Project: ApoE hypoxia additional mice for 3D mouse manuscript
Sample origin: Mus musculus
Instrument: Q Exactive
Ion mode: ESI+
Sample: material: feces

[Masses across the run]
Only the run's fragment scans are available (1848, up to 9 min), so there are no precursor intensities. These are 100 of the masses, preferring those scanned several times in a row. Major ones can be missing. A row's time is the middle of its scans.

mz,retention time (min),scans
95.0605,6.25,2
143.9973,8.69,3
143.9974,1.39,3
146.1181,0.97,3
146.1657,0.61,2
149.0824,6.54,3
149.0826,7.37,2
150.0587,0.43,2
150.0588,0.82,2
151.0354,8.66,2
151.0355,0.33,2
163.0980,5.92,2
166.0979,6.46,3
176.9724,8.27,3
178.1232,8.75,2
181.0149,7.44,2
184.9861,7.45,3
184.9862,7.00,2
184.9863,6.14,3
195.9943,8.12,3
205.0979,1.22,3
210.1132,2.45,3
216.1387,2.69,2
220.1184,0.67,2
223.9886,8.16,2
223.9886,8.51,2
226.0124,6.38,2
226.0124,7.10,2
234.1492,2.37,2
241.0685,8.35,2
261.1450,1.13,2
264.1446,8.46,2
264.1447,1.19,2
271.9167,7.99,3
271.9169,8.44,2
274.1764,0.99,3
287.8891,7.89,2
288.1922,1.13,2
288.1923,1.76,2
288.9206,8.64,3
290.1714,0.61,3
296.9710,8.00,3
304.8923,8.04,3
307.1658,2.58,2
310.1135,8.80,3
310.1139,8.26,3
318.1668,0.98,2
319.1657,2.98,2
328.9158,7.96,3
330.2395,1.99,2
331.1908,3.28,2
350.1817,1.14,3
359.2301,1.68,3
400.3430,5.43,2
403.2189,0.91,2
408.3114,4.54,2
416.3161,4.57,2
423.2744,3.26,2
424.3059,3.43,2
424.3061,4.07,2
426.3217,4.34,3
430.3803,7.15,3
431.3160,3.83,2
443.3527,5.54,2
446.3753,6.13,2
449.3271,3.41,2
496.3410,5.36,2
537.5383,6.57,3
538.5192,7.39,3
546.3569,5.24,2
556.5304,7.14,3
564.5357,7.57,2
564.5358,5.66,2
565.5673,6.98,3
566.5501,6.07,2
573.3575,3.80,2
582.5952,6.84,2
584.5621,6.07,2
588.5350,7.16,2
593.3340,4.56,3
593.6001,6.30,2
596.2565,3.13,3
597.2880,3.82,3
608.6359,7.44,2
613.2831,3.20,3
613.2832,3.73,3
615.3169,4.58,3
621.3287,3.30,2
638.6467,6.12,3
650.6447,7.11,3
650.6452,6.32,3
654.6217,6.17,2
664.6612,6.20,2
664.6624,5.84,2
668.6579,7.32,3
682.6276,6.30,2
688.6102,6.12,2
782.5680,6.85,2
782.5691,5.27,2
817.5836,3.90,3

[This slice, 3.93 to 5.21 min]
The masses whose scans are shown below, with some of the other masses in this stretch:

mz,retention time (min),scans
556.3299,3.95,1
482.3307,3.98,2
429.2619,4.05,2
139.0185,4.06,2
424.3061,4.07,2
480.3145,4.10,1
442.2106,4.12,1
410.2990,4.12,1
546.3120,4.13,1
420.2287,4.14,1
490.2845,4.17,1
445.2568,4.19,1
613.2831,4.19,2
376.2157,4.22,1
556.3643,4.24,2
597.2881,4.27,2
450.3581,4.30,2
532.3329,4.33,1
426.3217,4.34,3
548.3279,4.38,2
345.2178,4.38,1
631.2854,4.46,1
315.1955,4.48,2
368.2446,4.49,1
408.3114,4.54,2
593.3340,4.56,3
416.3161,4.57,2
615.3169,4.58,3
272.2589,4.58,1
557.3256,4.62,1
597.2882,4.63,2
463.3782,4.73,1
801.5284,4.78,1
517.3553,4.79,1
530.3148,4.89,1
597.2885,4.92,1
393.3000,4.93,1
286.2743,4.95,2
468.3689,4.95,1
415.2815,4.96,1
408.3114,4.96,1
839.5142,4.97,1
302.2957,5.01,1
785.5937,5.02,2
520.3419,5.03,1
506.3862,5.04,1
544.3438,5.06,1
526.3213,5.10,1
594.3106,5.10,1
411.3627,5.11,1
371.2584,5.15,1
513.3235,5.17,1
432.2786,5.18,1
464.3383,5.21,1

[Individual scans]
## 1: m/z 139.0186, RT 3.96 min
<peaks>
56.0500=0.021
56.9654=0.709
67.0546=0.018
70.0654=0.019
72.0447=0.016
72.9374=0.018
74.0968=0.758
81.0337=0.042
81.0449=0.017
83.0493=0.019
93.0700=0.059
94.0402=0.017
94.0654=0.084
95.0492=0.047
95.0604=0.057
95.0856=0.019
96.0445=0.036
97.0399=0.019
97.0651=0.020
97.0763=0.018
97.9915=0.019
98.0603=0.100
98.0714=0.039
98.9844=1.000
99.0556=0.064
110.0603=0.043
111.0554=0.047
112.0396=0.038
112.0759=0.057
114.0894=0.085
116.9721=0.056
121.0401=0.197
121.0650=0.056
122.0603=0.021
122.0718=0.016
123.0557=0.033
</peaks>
Unassigned.

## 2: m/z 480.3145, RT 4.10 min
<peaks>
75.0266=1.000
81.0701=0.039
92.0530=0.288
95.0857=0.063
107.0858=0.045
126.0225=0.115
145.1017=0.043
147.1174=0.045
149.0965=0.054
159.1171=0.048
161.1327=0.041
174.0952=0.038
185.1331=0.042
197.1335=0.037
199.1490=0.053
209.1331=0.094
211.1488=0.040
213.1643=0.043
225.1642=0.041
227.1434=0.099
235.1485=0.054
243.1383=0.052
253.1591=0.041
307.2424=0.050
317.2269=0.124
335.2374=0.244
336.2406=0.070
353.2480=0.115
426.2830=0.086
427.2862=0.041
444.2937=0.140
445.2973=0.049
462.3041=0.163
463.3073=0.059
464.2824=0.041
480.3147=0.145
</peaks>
Tentatively CSCCNC(=O)CCC(C)C1CCC2C3C(=O)CC4CC(O)CCC4(C)C3CC(O)C12C or a related isomer (C27H45NO4S, [M+H]+). Estimated probability 0.52. Class: Steroids and steroid derivatives.
Possible structures for C27H45NO4S [M+H]+ (probability):
- CSCCNC(=O)CCC(C)C1CCC2C3C(=O)CC4CC(O)CCC4(C)C3CC(O)C12C 0.32
- none of these 0.68
Annotated peaks:
- 480.3147 C27H46NO4S+ precursor
- 464.2824 C26H42NO4S+ (CH4 lost)
- 462.3041 C27H44NO3S+ (H2O lost)
- 444.2937 C27H42NO2S+ (2 H2O lost)
- 426.2830 C27H40NOS+ (3 H2O lost)
- 353.2480 C24H33O2+
- 335.2374 C24H31O+
- 317.2269 C24H29+
- 253.1591 C18H21O+
- 243.1383 C16H19O2+
- 235.1485 C18H19+
- 227.1434 C16H19O+
- 225.1642 C17H21+
- 213.1643 C16H21+
- 211.1488 C16H19+
- 209.1331 C16H17+
- 199.1490 C15H19+
- 185.1331 C14H17+
- 161.1327 C12H17+
- 159.1171 C12H15+
- 149.0965 C10H13O+
- 147.1174 C11H15+
- 145.1017 C11H13+
- 126.0225 C2H8NO3S+
- 107.0858 C8H11+
- 95.0857 C7H11+
- 92.0530 C3H10NS+
- 75.0266 C3H7S+

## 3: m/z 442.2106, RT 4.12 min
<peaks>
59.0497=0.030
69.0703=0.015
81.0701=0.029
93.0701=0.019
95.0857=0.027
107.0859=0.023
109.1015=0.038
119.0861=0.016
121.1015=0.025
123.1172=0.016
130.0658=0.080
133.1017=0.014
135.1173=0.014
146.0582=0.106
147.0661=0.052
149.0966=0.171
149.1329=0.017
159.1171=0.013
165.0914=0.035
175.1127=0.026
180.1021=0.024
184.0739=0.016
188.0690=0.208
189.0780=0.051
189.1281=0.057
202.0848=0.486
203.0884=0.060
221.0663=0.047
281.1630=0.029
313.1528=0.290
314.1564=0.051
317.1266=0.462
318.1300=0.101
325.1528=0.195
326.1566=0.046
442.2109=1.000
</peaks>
C25H29N3NaO3+; most likely C25H29N3O3 as [M+Na]+. No structure assigned. Estimated probability 0.77.
Annotated peaks:
- 442.2109 C25H29N3NaO3+ precursor
- 325.1528 C17H22N2NaO3+
- 317.1266 C18H18N2NaO2+
- 313.1528 C16H22N2NaO3+
- 281.1630 C16H22N2NaO+
- 202.0848 C10H13NNaO2+
- 189.1281 C13H17O+
- 189.0780 C11H11NO2+•
- 188.0690 C9H11NNaO2+
- 180.1021 C10H14NO2+
- 175.1127 C12H15O+
- 165.0914 C10H13O2+
- 149.0966 C10H13O+
- 146.0582 C7H9NNaO+
- 130.0658 C9H8N+
- 121.1015 C9H13+
- 109.1015 C8H13+
- 107.0859 C8H11+
- 95.0857 C7H11+
- 81.0701 C6H9+
- 59.0497 C3H7O+

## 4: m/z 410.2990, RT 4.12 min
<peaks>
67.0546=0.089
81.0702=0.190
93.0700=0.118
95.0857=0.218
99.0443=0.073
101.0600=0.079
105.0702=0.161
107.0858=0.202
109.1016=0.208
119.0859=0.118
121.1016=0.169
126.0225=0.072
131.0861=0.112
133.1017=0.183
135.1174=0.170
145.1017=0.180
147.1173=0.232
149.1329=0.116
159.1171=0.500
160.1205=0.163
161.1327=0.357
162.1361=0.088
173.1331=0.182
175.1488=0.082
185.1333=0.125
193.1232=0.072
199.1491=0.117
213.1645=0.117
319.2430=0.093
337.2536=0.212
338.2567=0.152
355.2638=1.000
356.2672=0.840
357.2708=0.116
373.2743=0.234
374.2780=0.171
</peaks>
Tentatively cholic acid, CC(CCC(=O)O)C1CCC2C3C(O)CC4CC(O)CCC4(C)C3CC(O)C12C or a related isomer (C24H40O5, [M+H]+). Estimated probability 0.64. Class: Steroids and steroid derivatives. What was isolated is the M+1 isotope of that ion.

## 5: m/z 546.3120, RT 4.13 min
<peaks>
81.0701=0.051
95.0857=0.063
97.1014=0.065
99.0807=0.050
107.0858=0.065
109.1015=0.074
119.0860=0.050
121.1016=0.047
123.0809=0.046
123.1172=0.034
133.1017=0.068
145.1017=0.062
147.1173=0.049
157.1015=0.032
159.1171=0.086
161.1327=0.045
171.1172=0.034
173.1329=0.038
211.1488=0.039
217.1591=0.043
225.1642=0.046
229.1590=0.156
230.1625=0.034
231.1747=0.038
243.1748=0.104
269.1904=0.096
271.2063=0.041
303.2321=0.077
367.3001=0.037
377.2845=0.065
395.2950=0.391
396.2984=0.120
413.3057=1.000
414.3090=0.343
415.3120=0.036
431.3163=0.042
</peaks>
Ion formula probably C27H48NO8S+.

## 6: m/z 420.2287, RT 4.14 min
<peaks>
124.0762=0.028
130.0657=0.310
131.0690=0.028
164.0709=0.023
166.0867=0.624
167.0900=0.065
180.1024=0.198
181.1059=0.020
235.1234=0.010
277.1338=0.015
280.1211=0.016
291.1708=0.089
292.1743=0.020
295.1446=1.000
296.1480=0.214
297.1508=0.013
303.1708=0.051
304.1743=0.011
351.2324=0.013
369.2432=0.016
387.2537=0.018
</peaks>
Comes out with scan 3, and together they fit one molecule, C25H29N3O3, as [M+Na]+ there and [M+H]+ here. The ion is then C25H30N3O3+.
Annotated peaks:
- 303.1708 C17H23N2O3+
- 295.1446 C18H19N2O2+
- 291.1708 C16H23N2O3+
- 180.1024 C10H14NO2+
- 166.0867 C9H12NO2+
- 130.0657 C9H8N+

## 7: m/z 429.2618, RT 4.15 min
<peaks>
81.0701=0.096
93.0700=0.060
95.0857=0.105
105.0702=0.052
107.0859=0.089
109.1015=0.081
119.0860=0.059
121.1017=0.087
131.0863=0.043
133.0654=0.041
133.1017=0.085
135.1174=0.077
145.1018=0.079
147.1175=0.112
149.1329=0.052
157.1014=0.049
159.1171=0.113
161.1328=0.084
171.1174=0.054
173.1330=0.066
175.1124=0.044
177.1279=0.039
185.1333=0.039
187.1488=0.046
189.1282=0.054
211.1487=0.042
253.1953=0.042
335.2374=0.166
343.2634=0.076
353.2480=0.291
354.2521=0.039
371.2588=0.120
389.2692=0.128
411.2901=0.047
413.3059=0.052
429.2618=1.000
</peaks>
Tentatively CC(CCC(=O)O)C1CCC2C3C(=O)C(O)C4CC(O)CCC4(C)C3CCC12C or a related isomer (C24H38O5, [M+Na]+). Estimated probability 0.58. Class: Steroids and steroid derivatives.
Annotated peaks:
- 429.2618 C24H38NaO5+ precursor
- 389.2692 C24H37O4+ (HNaO lost)
- 371.2588 C24H35O3+
- 353.2480 C24H33O2+
- 343.2634 C23H35O2+ (CH3NaO3 lost)
- 335.2374 C24H31O+
- 253.1953 C19H25+
- 211.1487 C16H19+
- 189.1282 C13H17O+
- 187.1488 C14H19+
- 185.1333 C14H17+
- 177.1279 C12H17O+
- 175.1124 C12H15O+
- 173.1330 C13H17+
- 171.1174 C13H15+
- 161.1328 C12H17+
- 159.1171 C12H15+
- 157.1014 C12H13+
- 149.1329 C11H17+
- 147.1175 C11H15+
- 145.1018 C11H13+
- 135.1174 C10H15+
- 133.1017 C10H13+
- 133.0654 C9H9O+
- 131.0863 C10H11+
- 121.1017 C9H13+
- 119.0860 C9H11+
- 109.1015 C8H13+
- 107.0859 C8H11+
- 105.0702 C8H9+
- 95.0857 C7H11+
- 93.0700 C7H9+
- 81.0701 C6H9+

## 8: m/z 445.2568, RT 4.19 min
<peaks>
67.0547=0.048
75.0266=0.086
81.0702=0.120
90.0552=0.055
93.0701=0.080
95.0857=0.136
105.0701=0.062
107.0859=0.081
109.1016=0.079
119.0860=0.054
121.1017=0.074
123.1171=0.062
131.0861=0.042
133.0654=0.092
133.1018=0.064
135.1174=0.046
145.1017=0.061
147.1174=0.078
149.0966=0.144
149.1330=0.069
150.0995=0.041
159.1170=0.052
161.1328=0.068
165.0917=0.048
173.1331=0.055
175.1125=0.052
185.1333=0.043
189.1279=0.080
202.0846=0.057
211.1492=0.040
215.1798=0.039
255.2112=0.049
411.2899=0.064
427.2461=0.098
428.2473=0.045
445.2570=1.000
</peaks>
Ion formula probably C24H38NaO6+. Estimated probability 0.54.
Annotated peaks:
- 445.2570 C24H38NaO6+ precursor
- 427.2461 C24H36NaO5+ (H2O lost)
- 255.2112 C19H27+
- 215.1798 C16H23+
- 211.1492 C16H19+
- 189.1279 C13H17O+
- 185.1333 C14H17+
- 175.1125 C12H15O+
- 173.1331 C13H17+
- 165.0917 C10H13O2+
- 161.1328 C12H17+
- 159.1170 C12H15+
- 149.1330 C11H17+
- 149.0966 C10H13O+
- 147.1174 C11H15+
- 145.1017 C11H13+
- 135.1174 C10H15+
- 133.1018 C10H13+
- 133.0654 C9H9O+
- 131.0861 C10H11+
- 123.1171 C9H15+
- 121.1017 C9H13+
- 119.0860 C9H11+
- 109.1016 C8H13+
- 107.0859 C8H11+
- 105.0701 C8H9+
- 95.0857 C7H11+
- 93.0701 C7H9+
- 81.0702 C6H9+
- 67.0547 C5H7+

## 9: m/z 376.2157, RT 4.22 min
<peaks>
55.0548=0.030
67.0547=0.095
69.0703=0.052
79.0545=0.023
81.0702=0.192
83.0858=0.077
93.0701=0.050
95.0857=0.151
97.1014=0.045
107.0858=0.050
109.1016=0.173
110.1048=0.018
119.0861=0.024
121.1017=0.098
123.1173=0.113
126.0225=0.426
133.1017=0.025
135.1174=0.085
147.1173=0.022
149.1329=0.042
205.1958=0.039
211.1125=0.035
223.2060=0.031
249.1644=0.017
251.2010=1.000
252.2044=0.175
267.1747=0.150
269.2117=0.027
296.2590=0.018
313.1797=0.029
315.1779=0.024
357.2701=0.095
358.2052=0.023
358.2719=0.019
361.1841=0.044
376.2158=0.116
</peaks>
Tentatively the lipid FA 16:2;O amide of taurine (C18H33NO5S, [M+H]+). Estimated probability 0.63.
Annotated peaks:
- 376.2158 C18H34NO5S+ precursor
- 251.2010 C16H27O2+
- 149.1329 C11H17+
- 135.1174 C10H15+
- 126.0225 C2H8NO3S+
- 123.1173 C9H15+
- 121.1017 C9H13+
- 109.1016 C8H13+
- 107.0858 C8H11+
- 97.1014 C7H13+
- 95.0857 C7H11+
- 93.0701 C7H9+
- 83.0858 C6H11+
- 81.0702 C6H9+
- 69.0703 C5H9+
- 67.0547 C5H7+

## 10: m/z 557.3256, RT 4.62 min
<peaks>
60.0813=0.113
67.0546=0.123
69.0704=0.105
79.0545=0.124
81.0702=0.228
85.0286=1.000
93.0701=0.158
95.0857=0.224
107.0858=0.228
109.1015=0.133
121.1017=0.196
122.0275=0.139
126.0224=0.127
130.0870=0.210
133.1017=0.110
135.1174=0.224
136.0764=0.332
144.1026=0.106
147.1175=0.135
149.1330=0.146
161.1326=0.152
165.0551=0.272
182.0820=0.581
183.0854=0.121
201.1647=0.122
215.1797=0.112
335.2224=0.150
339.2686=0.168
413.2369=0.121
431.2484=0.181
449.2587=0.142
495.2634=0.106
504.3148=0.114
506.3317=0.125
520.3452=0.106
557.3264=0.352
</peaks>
Formula candidates: C28H49N2O7S+, score 0.11. Fragments with one fitting formula: 161.1326 C12H17+, 149.1330 C11H17+, 147.1175 C11H15+, 144.1026 C7H14NO2+, 136.0764 C8H10NO+, 135.1174 C10H15+, 133.1017 C10H13+, 130.0870 C6H12NO2+, 121.1017 C9H13+, 109.1015 C8H13+, 107.0858 C8H11+, 95.0857 C7H11+, 93.0701 C7H9+, 85.0286 C4H5O2+, 81.0702 C6H9+, 79.0545 C6H7+, 69.0704 C5H9+, 67.0546 C5H7+, 60.0813 C3H10N+. Often a marker: 136.0764 (tyrosine immonium), 85.0286 (the acylcarnitine marker); isomers are possible.

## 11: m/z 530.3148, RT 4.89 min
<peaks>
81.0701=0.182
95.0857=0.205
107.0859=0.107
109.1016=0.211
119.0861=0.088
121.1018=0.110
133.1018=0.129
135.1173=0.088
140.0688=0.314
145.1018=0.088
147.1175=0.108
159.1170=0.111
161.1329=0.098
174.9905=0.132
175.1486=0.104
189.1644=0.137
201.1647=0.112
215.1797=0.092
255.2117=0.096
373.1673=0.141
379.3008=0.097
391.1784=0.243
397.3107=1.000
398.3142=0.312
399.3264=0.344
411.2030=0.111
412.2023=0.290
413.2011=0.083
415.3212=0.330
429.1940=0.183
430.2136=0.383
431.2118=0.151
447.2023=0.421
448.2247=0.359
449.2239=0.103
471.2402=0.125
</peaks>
Fragments with one fitting formula: 161.1329 C12H17+, 159.1170 C12H15+, 147.1175 C11H15+, 145.1018 C11H13+, 135.1173 C10H15+, 133.1018 C10H13+, 121.1018 C9H13+, 119.0861 C9H11+, 109.1016 C8H13+, 107.0859 C8H11+, 95.0857 C7H11+, 81.0701 C6H9+.

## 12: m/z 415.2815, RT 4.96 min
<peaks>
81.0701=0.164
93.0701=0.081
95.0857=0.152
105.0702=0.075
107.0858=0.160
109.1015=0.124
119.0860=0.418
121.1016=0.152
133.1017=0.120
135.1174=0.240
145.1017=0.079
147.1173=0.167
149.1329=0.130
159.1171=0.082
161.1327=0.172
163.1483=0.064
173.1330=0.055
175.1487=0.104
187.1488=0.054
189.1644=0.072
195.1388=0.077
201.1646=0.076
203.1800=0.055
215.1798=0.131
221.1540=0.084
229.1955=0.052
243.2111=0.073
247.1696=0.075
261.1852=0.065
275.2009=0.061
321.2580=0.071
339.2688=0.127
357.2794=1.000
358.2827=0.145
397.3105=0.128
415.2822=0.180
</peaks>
[M+Na]+ of C24H40O4; probably ChenoDeoxyCholic acid, CC(CCC(=O)O)C1CCC2C3C(O)CC4CC(O)CCC4(C)C3CCC12C or a near isomer. Estimated probability 0.85. Class: Steroids and steroid derivatives.
Annotated peaks:
- 415.2822 C24H40NaO4+ precursor
- 357.2794 C24H37O2+
- 339.2688 C24H35O+
- 321.2580 C24H33+
- 275.2009 C18H27O2+
- 261.1852 C17H25O2+
- 247.1696 C16H23O2+
- 243.2111 C18H27+
- 229.1955 C17H25+
- 221.1540 C14H21O2+
- 215.1798 C16H23+
- 203.1800 C15H23+
- 201.1646 C15H21+
- 195.1388 C12H19O2+
- 189.1644 C14H21+
- 187.1488 C14H19+
- 175.1487 C13H19+
- 173.1330 C13H17+
- 163.1483 C12H19+
- 161.1327 C12H17+
- 159.1171 C12H15+
- 149.1329 C11H17+
- 147.1173 C11H15+
- 145.1017 C11H13+
- 135.1174 C10H15+
- 133.1017 C10H13+
- 121.1016 C9H13+
- 119.0860 C9H11+
- 109.1015 C8H13+
- 107.0858 C8H11+
- 105.0702 C8H9+
- 95.0857 C7H11+
- 93.0701 C7H9+
- 81.0701 C6H9+

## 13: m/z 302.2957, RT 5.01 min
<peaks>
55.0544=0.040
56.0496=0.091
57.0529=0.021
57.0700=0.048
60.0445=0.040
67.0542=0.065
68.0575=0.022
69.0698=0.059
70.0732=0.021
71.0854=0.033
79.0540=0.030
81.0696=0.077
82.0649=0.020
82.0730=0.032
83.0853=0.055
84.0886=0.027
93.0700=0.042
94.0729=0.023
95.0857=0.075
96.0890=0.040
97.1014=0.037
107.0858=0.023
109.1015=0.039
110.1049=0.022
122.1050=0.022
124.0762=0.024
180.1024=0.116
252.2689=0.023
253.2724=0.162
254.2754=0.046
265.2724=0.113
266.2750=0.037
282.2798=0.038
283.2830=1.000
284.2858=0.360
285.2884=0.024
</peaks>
Fragments with one fitting formula: 95.0857 C7H11+, 83.0853 C6H11+, 81.0696 C6H9+, 69.0698 C5H9+, 67.0542 C5H7+, 56.0496 C3H6N+.

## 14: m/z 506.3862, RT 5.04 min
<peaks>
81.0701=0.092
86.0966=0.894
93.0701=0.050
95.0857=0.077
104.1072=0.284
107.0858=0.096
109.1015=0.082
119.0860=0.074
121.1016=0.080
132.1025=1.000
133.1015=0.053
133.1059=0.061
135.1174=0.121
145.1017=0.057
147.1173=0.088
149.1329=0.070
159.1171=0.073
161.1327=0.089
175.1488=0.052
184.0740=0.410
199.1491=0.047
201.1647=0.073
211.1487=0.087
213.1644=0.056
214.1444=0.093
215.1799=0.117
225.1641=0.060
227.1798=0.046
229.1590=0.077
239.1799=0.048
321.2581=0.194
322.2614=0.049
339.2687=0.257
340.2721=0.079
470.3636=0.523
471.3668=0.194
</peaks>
Neutral formula C30H51NO5 ([M+H]+); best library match Ile-DCA, SMILES CCC(C)C(NC(=O)CCC(C)C1CCC2C3CCC4CC(O)CCC4(C)C3CC(O)C12C)C(=O)O. Ambiguous: Ile-CDCA (CCC(C)C(NC(=O)CCC(C)C1CCC2C3C(O)CC4CC(O)CCC4(C)C3CCC12C)C(=O)O) fits too.
Annotated peaks:
- 470.3636 C30H48NO3+ (2 H2O lost)
- 239.1799 C18H23+
- 229.1590 C16H21O+
- 227.1798 C17H23+
- 225.1641 C17H21+
- 215.1799 C16H23+
- 214.1444 C11H20NO3+
- 213.1644 C16H21+
- 211.1487 C16H19+
- 201.1647 C15H21+
- 199.1491 C15H19+
- 175.1488 C13H19+
- 161.1327 C12H17+
- 159.1171 C12H15+
- 149.1329 C11H17+
- 147.1173 C11H15+
- 145.1017 C11H13+
- 135.1174 C10H15+
- 133.1015 C10H13+
- 132.1025 C6H14NO2+
- 121.1016 C9H13+
- 119.0860 C9H11+
- 109.1015 C8H13+
- 107.0858 C8H11+
- 95.0857 C7H11+
- 93.0701 C7H9+
- 86.0966 C5H12N+
- 81.0701 C6H9+

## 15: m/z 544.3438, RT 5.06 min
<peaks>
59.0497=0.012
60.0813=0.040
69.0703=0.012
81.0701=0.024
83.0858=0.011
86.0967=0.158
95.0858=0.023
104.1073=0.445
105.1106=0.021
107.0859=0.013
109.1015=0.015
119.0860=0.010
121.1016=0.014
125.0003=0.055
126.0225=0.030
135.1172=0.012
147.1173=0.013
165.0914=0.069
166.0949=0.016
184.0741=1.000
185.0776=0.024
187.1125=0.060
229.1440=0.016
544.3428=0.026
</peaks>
Comes out with scan 14, and the two masses fit one molecule, C30H51NO5, as [M+H]+ there and [M+K]+ here. Going by this scan only: C28H51NO7P+; most likely C28H50NO7P as [M+H]+. No structure assigned. Estimated probability 0.92. Class: Glycerophospholipids.
Annotated peaks:
- 544.3428 C28H51NO7P+ precursor
- 187.1125 C13H15O+
- 184.0741 C5H15NO4P+
- 165.0914 C10H13O2+
- 125.0003 C2H6O4P+
- 104.1073 C5H14NO+
- 86.0967 C5H12N+

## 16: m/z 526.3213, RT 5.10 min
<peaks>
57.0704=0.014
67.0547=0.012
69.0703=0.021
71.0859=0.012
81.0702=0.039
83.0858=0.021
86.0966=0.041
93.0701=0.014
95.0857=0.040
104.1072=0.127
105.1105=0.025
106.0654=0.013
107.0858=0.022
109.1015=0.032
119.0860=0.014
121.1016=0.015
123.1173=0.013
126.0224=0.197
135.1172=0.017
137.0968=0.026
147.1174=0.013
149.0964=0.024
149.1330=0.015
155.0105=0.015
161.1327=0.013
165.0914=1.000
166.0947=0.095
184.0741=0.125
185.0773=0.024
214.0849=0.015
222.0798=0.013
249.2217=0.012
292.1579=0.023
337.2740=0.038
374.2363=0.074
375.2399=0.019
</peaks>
C28H48NO6S+; most likely C28H47NO6S as [M+H]+. No structure assigned. Estimated probability 0.87. Class: Prenol lipids.
Possible structures for C28H47NO6S [M+H]+ (probability):
- Cc1c(C)c2c(c(C)c1O)CCC(C)(CCCC(C)CCCC(C)CCC(=O)NCCS(=O)(=O)O)O2 (in silico) 0.15
- none of these 0.85
Annotated peaks:
- 374.2363 C19H36NO4S+
- 165.0914 C10H13O2+
- 126.0224 C2H8NO3S+
- 104.1072 C5H14NO+
- 86.0966 C5H12N+

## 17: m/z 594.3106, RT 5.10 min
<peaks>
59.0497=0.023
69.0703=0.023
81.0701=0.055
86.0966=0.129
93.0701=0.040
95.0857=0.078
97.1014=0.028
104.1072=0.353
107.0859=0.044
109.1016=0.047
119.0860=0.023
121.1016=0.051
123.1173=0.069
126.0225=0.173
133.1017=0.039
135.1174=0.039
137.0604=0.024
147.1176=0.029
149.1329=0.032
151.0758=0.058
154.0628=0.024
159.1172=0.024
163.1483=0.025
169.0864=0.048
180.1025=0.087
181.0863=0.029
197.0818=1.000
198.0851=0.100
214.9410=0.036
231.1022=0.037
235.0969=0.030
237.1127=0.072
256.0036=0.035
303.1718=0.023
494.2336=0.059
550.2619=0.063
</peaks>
Ion formula probably C31H48NO8S+. This scan alone may not settle the call. Estimated probability 0.76.
Annotated peaks:
- 237.1127 C13H17O4+
- 197.0818 C10H13O4+
- 180.1025 C10H14NO2+
- 169.0864 C9H13O3+
- 151.0758 C9H11O2+
- 126.0225 C2H8NO3S+
- 123.1173 C9H15+
- 121.1016 C9H13+
- 109.1016 C8H13+
- 107.0859 C8H11+
- 104.1072 C5H14NO+
- 95.0857 C7H11+
- 86.0966 C5H12N+
- 81.0701 C6H9+

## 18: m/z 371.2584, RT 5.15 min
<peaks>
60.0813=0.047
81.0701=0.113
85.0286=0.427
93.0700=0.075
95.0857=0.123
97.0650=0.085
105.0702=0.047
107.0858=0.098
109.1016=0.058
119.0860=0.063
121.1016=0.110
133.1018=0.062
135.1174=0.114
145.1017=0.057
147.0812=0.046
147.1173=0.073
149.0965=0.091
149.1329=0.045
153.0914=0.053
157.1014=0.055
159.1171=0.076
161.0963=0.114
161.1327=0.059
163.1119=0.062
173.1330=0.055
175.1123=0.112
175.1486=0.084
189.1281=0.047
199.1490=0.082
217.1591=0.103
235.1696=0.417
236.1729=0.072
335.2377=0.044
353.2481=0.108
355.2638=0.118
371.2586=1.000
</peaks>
Tentatively 3-oxochola-4,6-dien-24-oate, CC(CCC(=O)O)C1CCC2C3C=CC4=CC(=O)CCC4(C)C3CCC12C (C24H34O3, [M+H]+). Estimated probability 0.58. Class: Steroids and steroid derivatives.
Possible structures for C24H34O3 [M+H]+ (probability):
- 3-oxochola-4,6-dien-24-oate, CC(CCC(=O)O)C1CCC2C3C=CC4=CC(=O)CCC4(C)C3CCC12C 0.58
- CC(CCC(=O)O)C1CCC2C3C=CC4=CCCC(=O)C4(C)C3CCC12C 0.06
- CC(CC(=O)O)C1CCC2C3C=CC4=CC(=O)CC(C)C4(C)C3CCC12C 0.04
- none of these 0.32
Annotated peaks:
- 371.2586 C24H35O3+ precursor
- 353.2481 C24H33O2+ (H2O lost)
- 335.2377 C24H31O+ (2 H2O lost)
- 235.1696 C15H23O2+
- 217.1591 C15H21O+
- 199.1490 C15H19+
- 189.1281 C13H17O+
- 175.1486 C13H19+
- 175.1123 C12H15O+
- 173.1330 C13H17+
- 163.1119 C11H15O+
- 161.1327 C12H17+
- 161.0963 C11H13O+
- 159.1171 C12H15+
- 157.1014 C12H13+
- 153.0914 C9H13O2+
- 149.1329 C11H17+
- 149.0965 C10H13O+
- 147.1173 C11H15+
- 147.0812 C10H11O+
- 145.1017 C11H13+
- 135.1174 C10H15+
- 133.1018 C10H13+
- 121.1016 C9H13+
- 119.0860 C9H11+
- 109.1016 C8H13+
- 107.0858 C8H11+
- 105.0702 C8H9+
- 97.0650 C6H9O+
- 95.0857 C7H11+
- 93.0700 C7H9+
- 85.0286 C4H5O2+
- 81.0701 C6H9+

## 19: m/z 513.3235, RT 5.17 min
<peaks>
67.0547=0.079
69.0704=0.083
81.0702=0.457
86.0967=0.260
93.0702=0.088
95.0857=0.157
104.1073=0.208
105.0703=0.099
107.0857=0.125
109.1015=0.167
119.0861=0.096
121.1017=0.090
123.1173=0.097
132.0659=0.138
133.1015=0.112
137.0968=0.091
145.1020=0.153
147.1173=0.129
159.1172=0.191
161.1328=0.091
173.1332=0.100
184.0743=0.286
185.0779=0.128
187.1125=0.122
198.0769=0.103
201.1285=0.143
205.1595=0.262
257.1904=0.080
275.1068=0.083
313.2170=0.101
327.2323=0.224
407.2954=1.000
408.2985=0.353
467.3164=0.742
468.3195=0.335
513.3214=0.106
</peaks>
Fragments with one fitting formula: 173.1332 C13H17+, 161.1328 C12H17+, 159.1172 C12H15+, 147.1173 C11H15+, 145.1020 C11H13+, 137.0968 C9H13O+, 133.1015 C10H13+, 132.0659 C5H10NO3+, 123.1173 C9H15+, 121.1017 C9H13+, 119.0861 C9H11+, 109.1015 C8H13+, 107.0857 C8H11+, 105.0703 C8H9+, 104.1073 C5H14NO+, 95.0857 C7H11+, 93.0702 C7H9+, 86.0967 C5H12N+, 81.0702 C6H9+, 69.0704 C5H9+, 67.0547 C5H7+. Often a marker: 104.1073 (choline); isomers are possible.

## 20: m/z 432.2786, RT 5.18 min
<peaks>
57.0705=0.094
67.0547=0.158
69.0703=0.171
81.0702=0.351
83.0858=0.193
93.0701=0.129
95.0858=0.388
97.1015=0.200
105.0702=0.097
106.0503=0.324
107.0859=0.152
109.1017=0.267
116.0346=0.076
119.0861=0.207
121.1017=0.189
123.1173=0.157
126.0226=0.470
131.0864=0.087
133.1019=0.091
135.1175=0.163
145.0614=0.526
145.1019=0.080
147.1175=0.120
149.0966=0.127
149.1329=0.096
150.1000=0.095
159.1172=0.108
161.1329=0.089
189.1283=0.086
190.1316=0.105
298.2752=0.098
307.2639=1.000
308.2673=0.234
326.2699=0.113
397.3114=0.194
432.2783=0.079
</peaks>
Fragments with one fitting formula: 161.1329 C12H17+, 159.1172 C12H15+, 149.1329 C11H17+, 149.0966 C10H13O+, 147.1175 C11H15+, 145.1019 C11H13+, 145.0614 C5H9N2O3+, 135.1175 C10H15+, 133.1019 C10H13+, 131.0864 C10H11+, 123.1173 C9H15+, 121.1017 C9H13+, 119.0861 C9H11+, 116.0346 C4H6NO3+, 109.1017 C8H13+, 107.0859 C8H11+, 106.0503 C3H8NO3+, 105.0702 C8H9+, 97.1015 C7H13+, 95.0858 C7H11+, 93.0701 C7H9+, 83.0858 C6H11+, 81.0702 C6H9+, 69.0703 C5H9+, 67.0547 C5H7+, 57.0705 C4H9+.

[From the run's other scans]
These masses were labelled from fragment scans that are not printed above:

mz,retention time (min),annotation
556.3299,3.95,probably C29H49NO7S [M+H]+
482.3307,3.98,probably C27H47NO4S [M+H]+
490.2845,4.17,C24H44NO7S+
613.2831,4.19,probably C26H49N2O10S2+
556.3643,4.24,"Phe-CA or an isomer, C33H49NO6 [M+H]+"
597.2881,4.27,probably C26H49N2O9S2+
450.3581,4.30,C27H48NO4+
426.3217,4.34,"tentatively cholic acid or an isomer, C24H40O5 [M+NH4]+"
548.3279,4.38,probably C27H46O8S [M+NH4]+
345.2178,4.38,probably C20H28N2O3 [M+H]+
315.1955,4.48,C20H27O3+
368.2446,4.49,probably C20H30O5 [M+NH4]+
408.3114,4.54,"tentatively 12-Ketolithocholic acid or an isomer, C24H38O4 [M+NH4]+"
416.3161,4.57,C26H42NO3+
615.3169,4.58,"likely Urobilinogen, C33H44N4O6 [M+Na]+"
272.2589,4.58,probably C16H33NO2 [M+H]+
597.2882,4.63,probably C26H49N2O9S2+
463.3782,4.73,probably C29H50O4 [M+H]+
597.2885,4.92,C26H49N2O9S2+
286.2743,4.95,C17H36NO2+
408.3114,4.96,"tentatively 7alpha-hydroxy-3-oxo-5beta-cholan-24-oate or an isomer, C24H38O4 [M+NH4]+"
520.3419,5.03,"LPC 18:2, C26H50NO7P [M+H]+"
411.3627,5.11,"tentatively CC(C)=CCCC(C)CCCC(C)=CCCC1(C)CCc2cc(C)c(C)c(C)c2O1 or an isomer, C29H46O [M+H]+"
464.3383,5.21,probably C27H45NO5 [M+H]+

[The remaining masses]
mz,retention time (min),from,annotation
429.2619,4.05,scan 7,"tentatively CC(CCC(=O)O)C1CCC2C3C(=O)C(O)C4CC(O)CCC4(C)C3CCC12C or an isomer, C24H38O5 [M+Na]+"
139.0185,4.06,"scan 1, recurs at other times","unknown (perhaps background, or a peak's tail)"
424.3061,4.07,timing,probably [M+NH4]+ of the molecule that gives 429.2619 (C24H38O5)
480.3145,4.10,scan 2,"tentatively CSCCNC(=O)CCC(C)C1CCC2C3C(=O)CC4CC(O)CCC4(C)C3CC(O)C12C or an isomer, C27H45NO4S [M+H]+"
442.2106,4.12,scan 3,probably C25H29N3O3 [M+Na]+
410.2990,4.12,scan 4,perhaps an isotope peak of C24H41O5+
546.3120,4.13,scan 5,tentatively C27H48NO8S+
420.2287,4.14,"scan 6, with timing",probably [M+H]+ of the molecule that gives 442.2106 (C25H29N3O3)
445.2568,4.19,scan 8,tentatively C24H38NaO6+
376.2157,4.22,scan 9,"tentatively FA 16:2;O amide of taurine, C18H33NO5S [M+H]+"
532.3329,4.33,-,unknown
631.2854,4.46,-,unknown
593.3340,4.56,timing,probably [M+H]+ of the molecule that gives 615.3169 (likely Urobilinogen)
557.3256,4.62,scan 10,unknown
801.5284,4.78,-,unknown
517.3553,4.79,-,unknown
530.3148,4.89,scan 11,unknown
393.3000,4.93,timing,probably [M+H]+ of the molecule that gives 415.2815 (likely ChenoDeoxyCholic acid or an isomer)
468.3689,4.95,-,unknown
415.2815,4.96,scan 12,"likely ChenoDeoxyCholic acid or an isomer, C24H40O4 [M+Na]+"
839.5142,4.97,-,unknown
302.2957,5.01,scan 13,unknown
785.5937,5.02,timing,probably [2M+H]+ of the molecule that gives 415.2815 (likely ChenoDeoxyCholic acid or an isomer)
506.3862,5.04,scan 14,"putatively Ile-DCA or an isomer, C30H51NO5 [M+H]+"
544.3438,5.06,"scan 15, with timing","probably C28H50NO7P [M+H]+, though it may just be [M+K]+ of the molecule that gives 506.3862 (putatively Ile-DCA or an isomer)"
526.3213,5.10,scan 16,probably C28H47NO6S [M+H]+
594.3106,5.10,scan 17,tentatively C31H48NO8S+
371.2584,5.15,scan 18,"tentatively 3-oxochola-4,6-dien-24-oate, C24H34O3 [M+H]+"
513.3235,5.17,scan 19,unknown
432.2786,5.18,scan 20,unknown

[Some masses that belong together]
- At 4.05 min, 2 masses probably come from one molecule, tentatively CC(CCC(=O)O)C1CCC2C3C(=O)C(O)C4CC(O)CCC4(C)C3CCC12C or an isomer (C24H38O5): 429.2619 [M+Na]+ and 424.3061 [M+NH4]+.
- At 4.12 min, 2 masses probably come from one molecule, C25H29N3O3: 442.2106 [M+Na]+ and 420.2287 [M+H]+.
- At 4.58 min, 2 masses probably come from one molecule, likely Urobilinogen (C33H44N4O6): 615.3169 [M+Na]+ and 593.3340 [M+H]+.
- At 4.96 min, 3 masses probably come from one molecule, likely ChenoDeoxyCholic acid or an isomer (C24H40O4): 415.2815 [M+Na]+, 393.3000 [M+H]+ and 785.5937 [2M+H]+.